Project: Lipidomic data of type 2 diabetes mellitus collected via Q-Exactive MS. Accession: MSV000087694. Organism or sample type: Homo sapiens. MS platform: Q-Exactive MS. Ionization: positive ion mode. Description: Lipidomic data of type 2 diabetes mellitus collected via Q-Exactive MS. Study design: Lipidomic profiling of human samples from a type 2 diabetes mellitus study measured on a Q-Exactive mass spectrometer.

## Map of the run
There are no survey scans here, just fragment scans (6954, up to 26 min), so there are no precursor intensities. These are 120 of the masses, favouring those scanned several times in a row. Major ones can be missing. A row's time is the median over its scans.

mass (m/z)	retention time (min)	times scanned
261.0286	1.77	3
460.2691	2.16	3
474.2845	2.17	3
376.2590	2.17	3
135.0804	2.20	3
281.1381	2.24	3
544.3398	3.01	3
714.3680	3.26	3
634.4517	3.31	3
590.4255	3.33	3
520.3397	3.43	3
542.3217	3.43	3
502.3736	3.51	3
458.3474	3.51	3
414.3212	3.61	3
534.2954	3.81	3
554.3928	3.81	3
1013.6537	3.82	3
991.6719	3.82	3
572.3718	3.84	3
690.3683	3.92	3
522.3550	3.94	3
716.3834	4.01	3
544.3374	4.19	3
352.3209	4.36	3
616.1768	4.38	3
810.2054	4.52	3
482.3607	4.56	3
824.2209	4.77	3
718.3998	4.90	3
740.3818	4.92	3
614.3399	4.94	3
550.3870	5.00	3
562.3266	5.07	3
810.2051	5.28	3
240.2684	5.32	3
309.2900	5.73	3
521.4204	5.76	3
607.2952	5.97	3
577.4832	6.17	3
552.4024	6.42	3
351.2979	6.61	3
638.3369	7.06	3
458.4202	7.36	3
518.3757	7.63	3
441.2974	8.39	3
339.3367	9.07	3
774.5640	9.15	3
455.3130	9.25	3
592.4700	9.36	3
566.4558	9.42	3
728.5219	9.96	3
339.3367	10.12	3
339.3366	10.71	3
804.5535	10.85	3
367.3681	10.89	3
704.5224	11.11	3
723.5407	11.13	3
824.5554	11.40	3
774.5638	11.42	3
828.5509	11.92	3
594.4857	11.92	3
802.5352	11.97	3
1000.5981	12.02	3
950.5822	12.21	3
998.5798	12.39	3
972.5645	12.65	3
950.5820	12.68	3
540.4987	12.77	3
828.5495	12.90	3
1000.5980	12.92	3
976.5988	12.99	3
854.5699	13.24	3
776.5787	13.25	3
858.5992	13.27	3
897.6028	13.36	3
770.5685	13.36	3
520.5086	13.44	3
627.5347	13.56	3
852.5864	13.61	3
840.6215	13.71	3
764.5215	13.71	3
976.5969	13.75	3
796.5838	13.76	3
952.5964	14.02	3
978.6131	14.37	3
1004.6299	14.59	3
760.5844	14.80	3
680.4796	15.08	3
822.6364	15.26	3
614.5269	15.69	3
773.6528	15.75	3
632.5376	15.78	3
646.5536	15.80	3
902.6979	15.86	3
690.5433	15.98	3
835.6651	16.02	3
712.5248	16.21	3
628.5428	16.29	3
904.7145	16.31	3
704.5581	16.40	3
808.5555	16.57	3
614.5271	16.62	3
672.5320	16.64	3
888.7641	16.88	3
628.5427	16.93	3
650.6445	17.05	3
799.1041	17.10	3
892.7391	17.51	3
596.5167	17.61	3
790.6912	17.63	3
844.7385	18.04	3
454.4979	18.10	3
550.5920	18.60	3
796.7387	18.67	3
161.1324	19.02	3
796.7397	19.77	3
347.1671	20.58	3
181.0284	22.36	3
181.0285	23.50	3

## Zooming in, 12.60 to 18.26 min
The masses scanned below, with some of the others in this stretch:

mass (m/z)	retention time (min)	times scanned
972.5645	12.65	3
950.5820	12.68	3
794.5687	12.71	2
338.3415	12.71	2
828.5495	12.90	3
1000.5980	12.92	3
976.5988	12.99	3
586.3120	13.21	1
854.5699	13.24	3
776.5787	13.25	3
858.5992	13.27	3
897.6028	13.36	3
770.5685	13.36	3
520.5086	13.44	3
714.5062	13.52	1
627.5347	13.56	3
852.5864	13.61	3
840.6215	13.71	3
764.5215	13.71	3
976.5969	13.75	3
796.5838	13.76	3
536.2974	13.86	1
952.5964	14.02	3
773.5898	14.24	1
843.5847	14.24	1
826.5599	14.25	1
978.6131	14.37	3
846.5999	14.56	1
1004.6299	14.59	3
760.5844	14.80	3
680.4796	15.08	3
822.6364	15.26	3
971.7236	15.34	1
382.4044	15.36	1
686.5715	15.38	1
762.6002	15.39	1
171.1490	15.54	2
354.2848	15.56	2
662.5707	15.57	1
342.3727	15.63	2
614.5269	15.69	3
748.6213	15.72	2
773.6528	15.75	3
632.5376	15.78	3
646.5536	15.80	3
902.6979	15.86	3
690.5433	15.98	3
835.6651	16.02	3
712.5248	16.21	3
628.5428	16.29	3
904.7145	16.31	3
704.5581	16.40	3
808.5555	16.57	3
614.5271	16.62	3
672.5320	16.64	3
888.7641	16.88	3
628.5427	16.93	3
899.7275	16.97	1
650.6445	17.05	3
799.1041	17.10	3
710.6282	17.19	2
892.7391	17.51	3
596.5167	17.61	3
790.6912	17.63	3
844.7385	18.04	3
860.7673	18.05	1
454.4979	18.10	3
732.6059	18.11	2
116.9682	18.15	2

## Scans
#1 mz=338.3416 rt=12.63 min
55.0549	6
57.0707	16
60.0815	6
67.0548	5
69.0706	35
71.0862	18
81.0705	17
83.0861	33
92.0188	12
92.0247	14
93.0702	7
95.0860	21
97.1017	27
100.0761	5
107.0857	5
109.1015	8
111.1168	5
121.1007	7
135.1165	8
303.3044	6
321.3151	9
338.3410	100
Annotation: Likely the lipid FA 22:1 amide (C22H43NO, [M+H]+). A better scan would help confirm this.
Annotated peaks:
338.3410 precursor
135.1165 C10H15+
121.1007 C9H13+
111.1168 C8H15+
109.1015 C8H13+
107.0857 C8H11+
100.0761 C5H10NO+
97.1017 C7H13+
95.0860 C7H11+
93.0702 C7H9+
83.0861 C6H11+
81.0705 C6H9+
71.0862 C5H11+
69.0706 C5H9+
67.0548 C5H7+
60.0815 C3H10N+
57.0707 C4H9+
55.0549 C4H7+

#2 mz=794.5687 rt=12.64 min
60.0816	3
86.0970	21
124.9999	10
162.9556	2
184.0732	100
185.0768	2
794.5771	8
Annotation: Tentative composition C45H81NO8P+.
Annotated peaks:
794.5771 precursor
184.0732 C5H15NO4P+
124.9999 C2H6O4P+
86.0970 C5H12N+

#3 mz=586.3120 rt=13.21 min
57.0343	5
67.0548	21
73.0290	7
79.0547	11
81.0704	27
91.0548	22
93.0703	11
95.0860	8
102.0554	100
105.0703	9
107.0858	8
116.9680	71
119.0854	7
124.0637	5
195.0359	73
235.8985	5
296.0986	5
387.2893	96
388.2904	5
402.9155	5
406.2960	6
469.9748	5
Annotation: Fragments with one fitting formula: 107.0858 C8H11+, 105.0703 C8H9+, 102.0554 C4H8NO2+, 95.0860 C7H11+, 93.0703 C7H9+, 91.0548 C7H7+, 81.0704 C6H9+, 79.0547 C6H7+, 73.0290 C3H5O2+, 67.0548 C5H7+. Commonly read as 91.0548 (benzyl or tropylium), though other structures fit.

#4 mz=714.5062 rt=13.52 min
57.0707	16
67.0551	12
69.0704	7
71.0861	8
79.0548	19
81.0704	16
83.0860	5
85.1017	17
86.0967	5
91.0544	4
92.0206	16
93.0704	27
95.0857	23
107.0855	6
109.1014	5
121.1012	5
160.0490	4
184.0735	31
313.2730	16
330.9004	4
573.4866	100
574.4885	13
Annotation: Ion formula C39H73NO8P+; adduct and structure open.
Annotated peaks:
184.0735 C5H15NO4P+
121.1012 C9H13+
109.1014 C8H13+
107.0855 C8H11+
95.0857 C7H11+
93.0704 C7H9+
91.0544 C7H7+
86.0967 C5H12N+
85.1017 C6H13+
83.0860 C6H11+
81.0704 C6H9+
79.0548 C6H7+
71.0861 C5H11+
69.0704 C5H9+
67.0551 C5H7+
57.0707 C4H9+

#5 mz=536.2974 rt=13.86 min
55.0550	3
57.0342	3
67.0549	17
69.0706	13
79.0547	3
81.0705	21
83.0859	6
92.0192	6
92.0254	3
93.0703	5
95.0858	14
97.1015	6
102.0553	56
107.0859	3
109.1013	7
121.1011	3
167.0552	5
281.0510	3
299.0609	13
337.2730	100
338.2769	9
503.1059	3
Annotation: Candidate ion formulas, none certain: C28H46N3O3S2+, score 0.13. Fragments with one fitting formula: 109.1013 C8H13+, 102.0553 C4H8NO2+, 97.1015 C7H13+, 95.0858 C7H11+, 93.0703 C7H9+, 83.0859 C6H11+, 81.0705 C6H9+, 69.0706 C5H9+, 67.0549 C5H7+.

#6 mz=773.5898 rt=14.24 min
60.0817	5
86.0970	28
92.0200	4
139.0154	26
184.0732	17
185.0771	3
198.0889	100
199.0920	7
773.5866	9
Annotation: Tentative composition C43H83NO8P+.

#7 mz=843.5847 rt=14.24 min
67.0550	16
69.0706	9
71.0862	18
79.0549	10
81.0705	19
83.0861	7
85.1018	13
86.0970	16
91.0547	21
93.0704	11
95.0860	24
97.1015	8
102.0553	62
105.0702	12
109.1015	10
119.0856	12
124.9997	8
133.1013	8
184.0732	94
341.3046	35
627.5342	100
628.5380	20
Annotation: A weak lead: PS 39:4, C45H80NO10P, [M+NH4]+. This ion alone may not settle the call.
Annotated peaks:
627.5342 C36H71N2O6+
184.0732 C5H15NO4P+
133.1013 C10H13+
124.9997 C2H6O4P+
119.0856 C9H11+
109.1015 C8H13+
105.0702 C8H9+
102.0553 C4H8NO2+
97.1015 C7H13+
95.0860 C7H11+
93.0704 C7H9+
91.0547 C7H7+
86.0970 C5H12N+
85.1018 C6H13+
83.0861 C6H11+
81.0705 C6H9+
79.0549 C6H7+
71.0862 C5H11+
69.0706 C5H9+
67.0550 C5H7+

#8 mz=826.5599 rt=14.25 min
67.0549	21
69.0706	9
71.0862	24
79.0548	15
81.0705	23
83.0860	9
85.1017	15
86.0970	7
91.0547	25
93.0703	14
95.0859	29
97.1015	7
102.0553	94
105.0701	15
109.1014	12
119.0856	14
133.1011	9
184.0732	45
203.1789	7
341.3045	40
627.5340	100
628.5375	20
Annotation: Elutes with scan 7, and the two masses fit one molecule, C45H80NO10P, as [M+NH4]+ there and [M+H]+ here. That would make the ion C45H81NO10P+.
Annotated peaks:
184.0732 C5H15NO4P+
133.1011 C10H13+
119.0856 C9H11+
109.1014 C8H13+
105.0701 C8H9+
102.0553 C4H8NO2+
97.1015 C7H13+
95.0859 C7H11+
93.0703 C7H9+
91.0547 C7H7+
86.0970 C5H12N+
85.1017 C6H13+
83.0860 C6H11+
81.0705 C6H9+
79.0548 C6H7+
71.0862 C5H11+
69.0706 C5H9+
67.0549 C5H7+

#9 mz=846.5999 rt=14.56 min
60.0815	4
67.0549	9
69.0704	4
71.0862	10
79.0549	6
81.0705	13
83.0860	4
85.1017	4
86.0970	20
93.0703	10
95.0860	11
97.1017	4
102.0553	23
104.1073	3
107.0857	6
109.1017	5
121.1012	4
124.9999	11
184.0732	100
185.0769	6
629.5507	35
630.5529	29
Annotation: Tentative composition C49H85NO8P+.
Annotated peaks:
629.5507 C41H73O4+
184.0732 C5H15NO4P+
124.9999 C2H6O4P+
121.1012 C9H13+
109.1017 C8H13+
107.0857 C8H11+
102.0553 C4H8NO2+
95.0860 C7H11+
93.0703 C7H9+
86.0970 C5H12N+
85.1017 C6H13+
81.0705 C6H9+
79.0549 C6H7+
71.0862 C5H11+
69.0704 C5H9+
67.0549 C5H7+

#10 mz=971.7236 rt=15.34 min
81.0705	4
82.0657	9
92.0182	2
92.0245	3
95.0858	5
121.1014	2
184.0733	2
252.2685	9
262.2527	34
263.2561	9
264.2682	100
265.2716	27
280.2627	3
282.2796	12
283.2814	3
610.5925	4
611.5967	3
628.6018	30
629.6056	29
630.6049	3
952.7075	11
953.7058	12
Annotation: Ion formula C54H100NO13+; adduct and structure open. The selected precursor is its M+1 isotope peak.

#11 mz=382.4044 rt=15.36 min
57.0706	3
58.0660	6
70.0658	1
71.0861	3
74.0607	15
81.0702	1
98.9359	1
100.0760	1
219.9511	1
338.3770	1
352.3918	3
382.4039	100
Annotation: Ion formula C25H52NO+; adduct and structure open.
Annotated peaks:
382.4039 precursor
100.0760 C5H10NO+
81.0702 C6H9+
74.0607 C3H8NO+
71.0861 C5H11+
70.0658 C4H8N+
58.0660 C3H8N+
57.0706 C4H9+

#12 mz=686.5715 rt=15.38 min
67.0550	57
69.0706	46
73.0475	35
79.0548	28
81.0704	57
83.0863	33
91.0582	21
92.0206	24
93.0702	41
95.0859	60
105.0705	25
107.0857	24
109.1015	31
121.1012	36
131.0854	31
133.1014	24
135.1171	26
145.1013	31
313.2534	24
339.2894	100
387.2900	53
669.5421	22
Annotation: Level 3: DG 18:1_22:5 | C43H72O5 | [M+NH4]+.
Annotated peaks:
387.2900 C25H39O3+
339.2894 C21H39O3+
313.2534 C22H33O+
145.1013 C11H13+
135.1171 C10H15+
133.1014 C10H13+
131.0854 C10H11+
121.1012 C9H13+
109.1015 C8H13+
107.0857 C8H11+
105.0705 C8H9+
95.0859 C7H11+
93.0702 C7H9+
83.0863 C6H11+
81.0704 C6H9+
79.0548 C6H7+
69.0706 C5H9+
67.0550 C5H7+

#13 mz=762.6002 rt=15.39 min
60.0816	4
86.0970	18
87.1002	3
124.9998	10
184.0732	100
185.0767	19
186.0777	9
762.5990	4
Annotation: PC 34:0, C42H84NO8P, [M+H]+; phosphatidylcholine by its class-specific fragments.
Annotated peaks:
762.5990 precursor
184.0732 C5H15NO4P+
124.9998 C2H6O4P+
86.0970 C5H12N+

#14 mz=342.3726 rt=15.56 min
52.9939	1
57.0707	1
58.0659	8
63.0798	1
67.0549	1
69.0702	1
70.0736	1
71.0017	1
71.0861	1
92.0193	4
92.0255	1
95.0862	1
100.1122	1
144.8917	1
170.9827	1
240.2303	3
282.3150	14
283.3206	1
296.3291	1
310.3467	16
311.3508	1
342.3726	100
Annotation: Ion formula C22H48NO+; adduct and structure open.
Annotated peaks:
342.3726 precursor
310.3467 C21H44N+
100.1122 C6H14N+
95.0862 C7H11+
71.0861 C5H11+
69.0702 C5H9+
67.0549 C5H7+
58.0659 C3H8N+
57.0707 C4H9+

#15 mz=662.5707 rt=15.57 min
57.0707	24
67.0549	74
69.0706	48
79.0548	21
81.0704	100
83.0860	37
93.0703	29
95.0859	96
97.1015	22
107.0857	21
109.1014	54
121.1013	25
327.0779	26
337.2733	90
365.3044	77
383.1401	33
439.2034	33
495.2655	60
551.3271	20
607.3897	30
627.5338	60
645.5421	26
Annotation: Ion formula C41H76NO5+; adduct and structure open. Likely class: Glycerolipids.
Annotated peaks:
121.1013 C9H13+
109.1014 C8H13+
107.0857 C8H11+
97.1015 C7H13+
95.0859 C7H11+
93.0703 C7H9+
83.0860 C6H11+
81.0704 C6H9+
79.0548 C6H7+
69.0706 C5H9+
67.0549 C5H7+
57.0707 C4H9+

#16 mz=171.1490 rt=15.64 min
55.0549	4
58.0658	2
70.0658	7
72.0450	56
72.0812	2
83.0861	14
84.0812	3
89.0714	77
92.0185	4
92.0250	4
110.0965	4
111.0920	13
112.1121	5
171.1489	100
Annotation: Ion C9H19N2O+, likely [M+H]+ of C9H18N2O; structure open.
Annotated peaks:
171.1489 precursor
112.1121 C7H14N+
111.0920 C6H11N2+
110.0965 C7H12N+
89.0714 C3H9N2O+
84.0812 C5H10N+
83.0861 C6H11+
72.0450 C3H6NO+
70.0658 C4H8N+
55.0549 C4H7+
Ranked candidates for C9H18N2O [M+H]+:
3-Cyclohexyl-1,1-dimethylurea, CN(C)C(=O)NC1CCCCC1, p=28%
other, p=72%

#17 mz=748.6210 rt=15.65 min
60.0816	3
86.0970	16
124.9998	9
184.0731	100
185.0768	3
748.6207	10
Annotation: ether phosphatidylcholine; PC O-34:0; C42H86NO7P; [M+H]+.
Annotated peaks:
748.6207 precursor
184.0731 C5H15NO4P+
124.9998 C2H6O4P+
86.0970 C5H12N+

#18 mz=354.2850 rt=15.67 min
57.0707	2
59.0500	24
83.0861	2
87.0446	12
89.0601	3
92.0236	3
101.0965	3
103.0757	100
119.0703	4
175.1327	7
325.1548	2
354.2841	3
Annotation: Ion C17H40NO6+, likely [M+NH4]+ of C17H36O6; structure open. Likely class: Organooxygen compounds.
Annotated peaks:
354.2841 precursor
175.1327 C9H19O3+
103.0757 C5H11O2+
87.0446 C4H7O2+
59.0500 C3H7O+
Ranked candidates for C17H36O6 [M+NH4]+:
CCCCOCCOCCOCOCCOCCOCCCC, p=42%
other, p=58%

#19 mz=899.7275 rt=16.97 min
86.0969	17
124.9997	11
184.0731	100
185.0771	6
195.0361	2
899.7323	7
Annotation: Likely the lipid PC 44:2 (C52H100NO8P, [M+H]+). The selected precursor is its M+1 isotope peak.

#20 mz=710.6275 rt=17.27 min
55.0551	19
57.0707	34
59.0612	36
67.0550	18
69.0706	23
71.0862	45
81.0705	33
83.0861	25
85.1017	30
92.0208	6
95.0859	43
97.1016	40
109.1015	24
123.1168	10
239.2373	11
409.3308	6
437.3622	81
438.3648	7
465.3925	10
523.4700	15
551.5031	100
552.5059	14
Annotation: [M+NH4]+ of TG 40:1, C43H80O6 (rule-based lipid annotation). Only the total of carbons and double bonds is known.
Annotated peaks:
239.2373 C16H31O+
123.1168 C9H15+
109.1015 C8H13+
97.1016 C7H13+
95.0859 C7H11+
85.1017 C6H13+
83.0861 C6H11+
81.0705 C6H9+
71.0862 C5H11+
69.0706 C5H9+
67.0550 C5H7+
57.0707 C4H9+
55.0551 C4H7+

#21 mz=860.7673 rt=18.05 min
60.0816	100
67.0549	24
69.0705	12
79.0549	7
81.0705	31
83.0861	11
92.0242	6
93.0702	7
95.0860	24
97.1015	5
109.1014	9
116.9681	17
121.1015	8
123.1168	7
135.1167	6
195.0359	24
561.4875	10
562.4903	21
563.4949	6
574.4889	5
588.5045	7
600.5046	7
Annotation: Fragments with one fitting formula: 135.1167 C10H15+, 123.1168 C9H15+, 121.1015 C9H13+, 109.1014 C8H13+, 97.1015 C7H13+, 95.0860 C7H11+, 93.0702 C7H9+, 92.0242 C4H2N3+, 83.0861 C6H11+, 81.0705 C6H9+, 79.0549 C6H7+, 69.0705 C5H9+, 67.0549 C5H7+.

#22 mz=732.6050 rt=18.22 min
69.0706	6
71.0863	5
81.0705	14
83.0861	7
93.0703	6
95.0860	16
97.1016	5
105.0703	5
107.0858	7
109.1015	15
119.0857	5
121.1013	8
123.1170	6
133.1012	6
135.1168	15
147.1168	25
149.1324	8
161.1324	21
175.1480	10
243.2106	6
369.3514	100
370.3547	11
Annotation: Fragments with one fitting formula: 149.1324 C11H17+, 147.1168 C11H15+, 135.1168 C10H15+, 133.1012 C10H13+, 123.1170 C9H15+, 121.1013 C9H13+, 119.0857 C9H11+, 109.1015 C8H13+, 107.0858 C8H11+, 105.0703 C8H9+, 97.1016 C7H13+, 95.0860 C7H11+, 93.0703 C7H9+, 83.0861 C6H11+, 81.0705 C6H9+, 71.0863 C5H11+, 69.0706 C5H9+.

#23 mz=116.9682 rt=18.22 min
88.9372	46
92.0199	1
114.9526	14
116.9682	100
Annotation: Likely inorganic or metal-containing ion.

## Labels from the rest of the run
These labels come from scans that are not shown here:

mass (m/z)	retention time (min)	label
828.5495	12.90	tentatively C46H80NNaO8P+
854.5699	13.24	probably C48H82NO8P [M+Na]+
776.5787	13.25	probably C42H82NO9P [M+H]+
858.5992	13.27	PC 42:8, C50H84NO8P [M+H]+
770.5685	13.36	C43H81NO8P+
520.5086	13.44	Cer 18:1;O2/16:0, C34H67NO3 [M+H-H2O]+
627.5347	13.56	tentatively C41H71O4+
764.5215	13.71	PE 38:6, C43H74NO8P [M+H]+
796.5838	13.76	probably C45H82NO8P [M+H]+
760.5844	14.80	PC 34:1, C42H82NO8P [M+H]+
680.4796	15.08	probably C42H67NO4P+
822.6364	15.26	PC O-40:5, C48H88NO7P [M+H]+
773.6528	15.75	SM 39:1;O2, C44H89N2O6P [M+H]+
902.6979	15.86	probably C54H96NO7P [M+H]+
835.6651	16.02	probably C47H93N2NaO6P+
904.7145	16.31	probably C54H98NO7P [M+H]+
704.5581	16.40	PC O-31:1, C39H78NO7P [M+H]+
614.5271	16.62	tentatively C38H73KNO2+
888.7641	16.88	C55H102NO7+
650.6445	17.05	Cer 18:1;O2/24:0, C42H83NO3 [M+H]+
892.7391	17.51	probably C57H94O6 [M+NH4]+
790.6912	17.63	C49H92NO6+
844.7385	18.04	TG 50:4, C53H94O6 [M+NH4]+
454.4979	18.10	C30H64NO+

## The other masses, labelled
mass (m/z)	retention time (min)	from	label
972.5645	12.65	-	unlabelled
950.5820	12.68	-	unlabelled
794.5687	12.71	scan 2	tentatively C45H81NO8P+
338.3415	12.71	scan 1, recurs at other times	likely FA 22:1 amide, C22H43NO [M+H]+, usually a lab contaminant (perhaps background, or a peak's tail)
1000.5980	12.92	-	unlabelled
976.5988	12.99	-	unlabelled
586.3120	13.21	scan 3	unlabelled
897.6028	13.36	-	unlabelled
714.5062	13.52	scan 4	C39H73NO8P+
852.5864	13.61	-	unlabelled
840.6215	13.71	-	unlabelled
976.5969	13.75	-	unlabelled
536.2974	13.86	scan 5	unlabelled
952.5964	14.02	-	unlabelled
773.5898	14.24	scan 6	perhaps an isotope peak of C43H83NO8P+
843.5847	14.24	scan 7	tentatively PS 39:4, C45H80NO10P [M+NH4]+
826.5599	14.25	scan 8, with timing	probably [M+H]+ of the molecule that gives 843.5847 (tentatively PS 39:4)
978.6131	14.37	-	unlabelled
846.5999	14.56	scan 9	tentatively C49H85NO8P+
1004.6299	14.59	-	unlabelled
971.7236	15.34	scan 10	perhaps an isotope peak of C54H100NO13+
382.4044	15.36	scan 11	C25H52NO+
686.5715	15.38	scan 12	DG 18:1_22:5, C43H72O5 [M+NH4]+
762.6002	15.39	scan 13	PC 34:0, C42H84NO8P [M+H]+
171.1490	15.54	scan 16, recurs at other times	probably C9H18N2O [M+H]+ (perhaps background, or a peak's tail)
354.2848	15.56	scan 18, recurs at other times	probably C17H36O6 [M+NH4]+ (perhaps background, or a peak's tail)
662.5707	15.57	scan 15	C41H76NO5+
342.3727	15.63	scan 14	C22H48NO+
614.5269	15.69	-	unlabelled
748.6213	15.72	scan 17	PC O-34:0, C42H86NO7P [M+H]+
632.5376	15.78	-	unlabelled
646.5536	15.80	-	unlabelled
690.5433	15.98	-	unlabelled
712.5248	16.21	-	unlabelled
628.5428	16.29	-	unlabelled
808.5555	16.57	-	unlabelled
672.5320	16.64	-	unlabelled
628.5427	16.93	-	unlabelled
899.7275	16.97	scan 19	perhaps an isotope peak of C52H101NO8P+
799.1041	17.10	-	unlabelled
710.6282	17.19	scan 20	TG 40:1, C43H80O6 [M+NH4]+
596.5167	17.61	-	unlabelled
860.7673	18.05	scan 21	unlabelled
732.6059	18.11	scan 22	unlabelled
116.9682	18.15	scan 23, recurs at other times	probably an inorganic or metal-containing ion (perhaps background, or a peak's tail)

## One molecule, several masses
- At 14.24 min, 2 masses probably come from one molecule, tentatively PS 39:4 (C45H80NO10P): 843.5847 [M+NH4]+ and 826.5599 [M+H]+.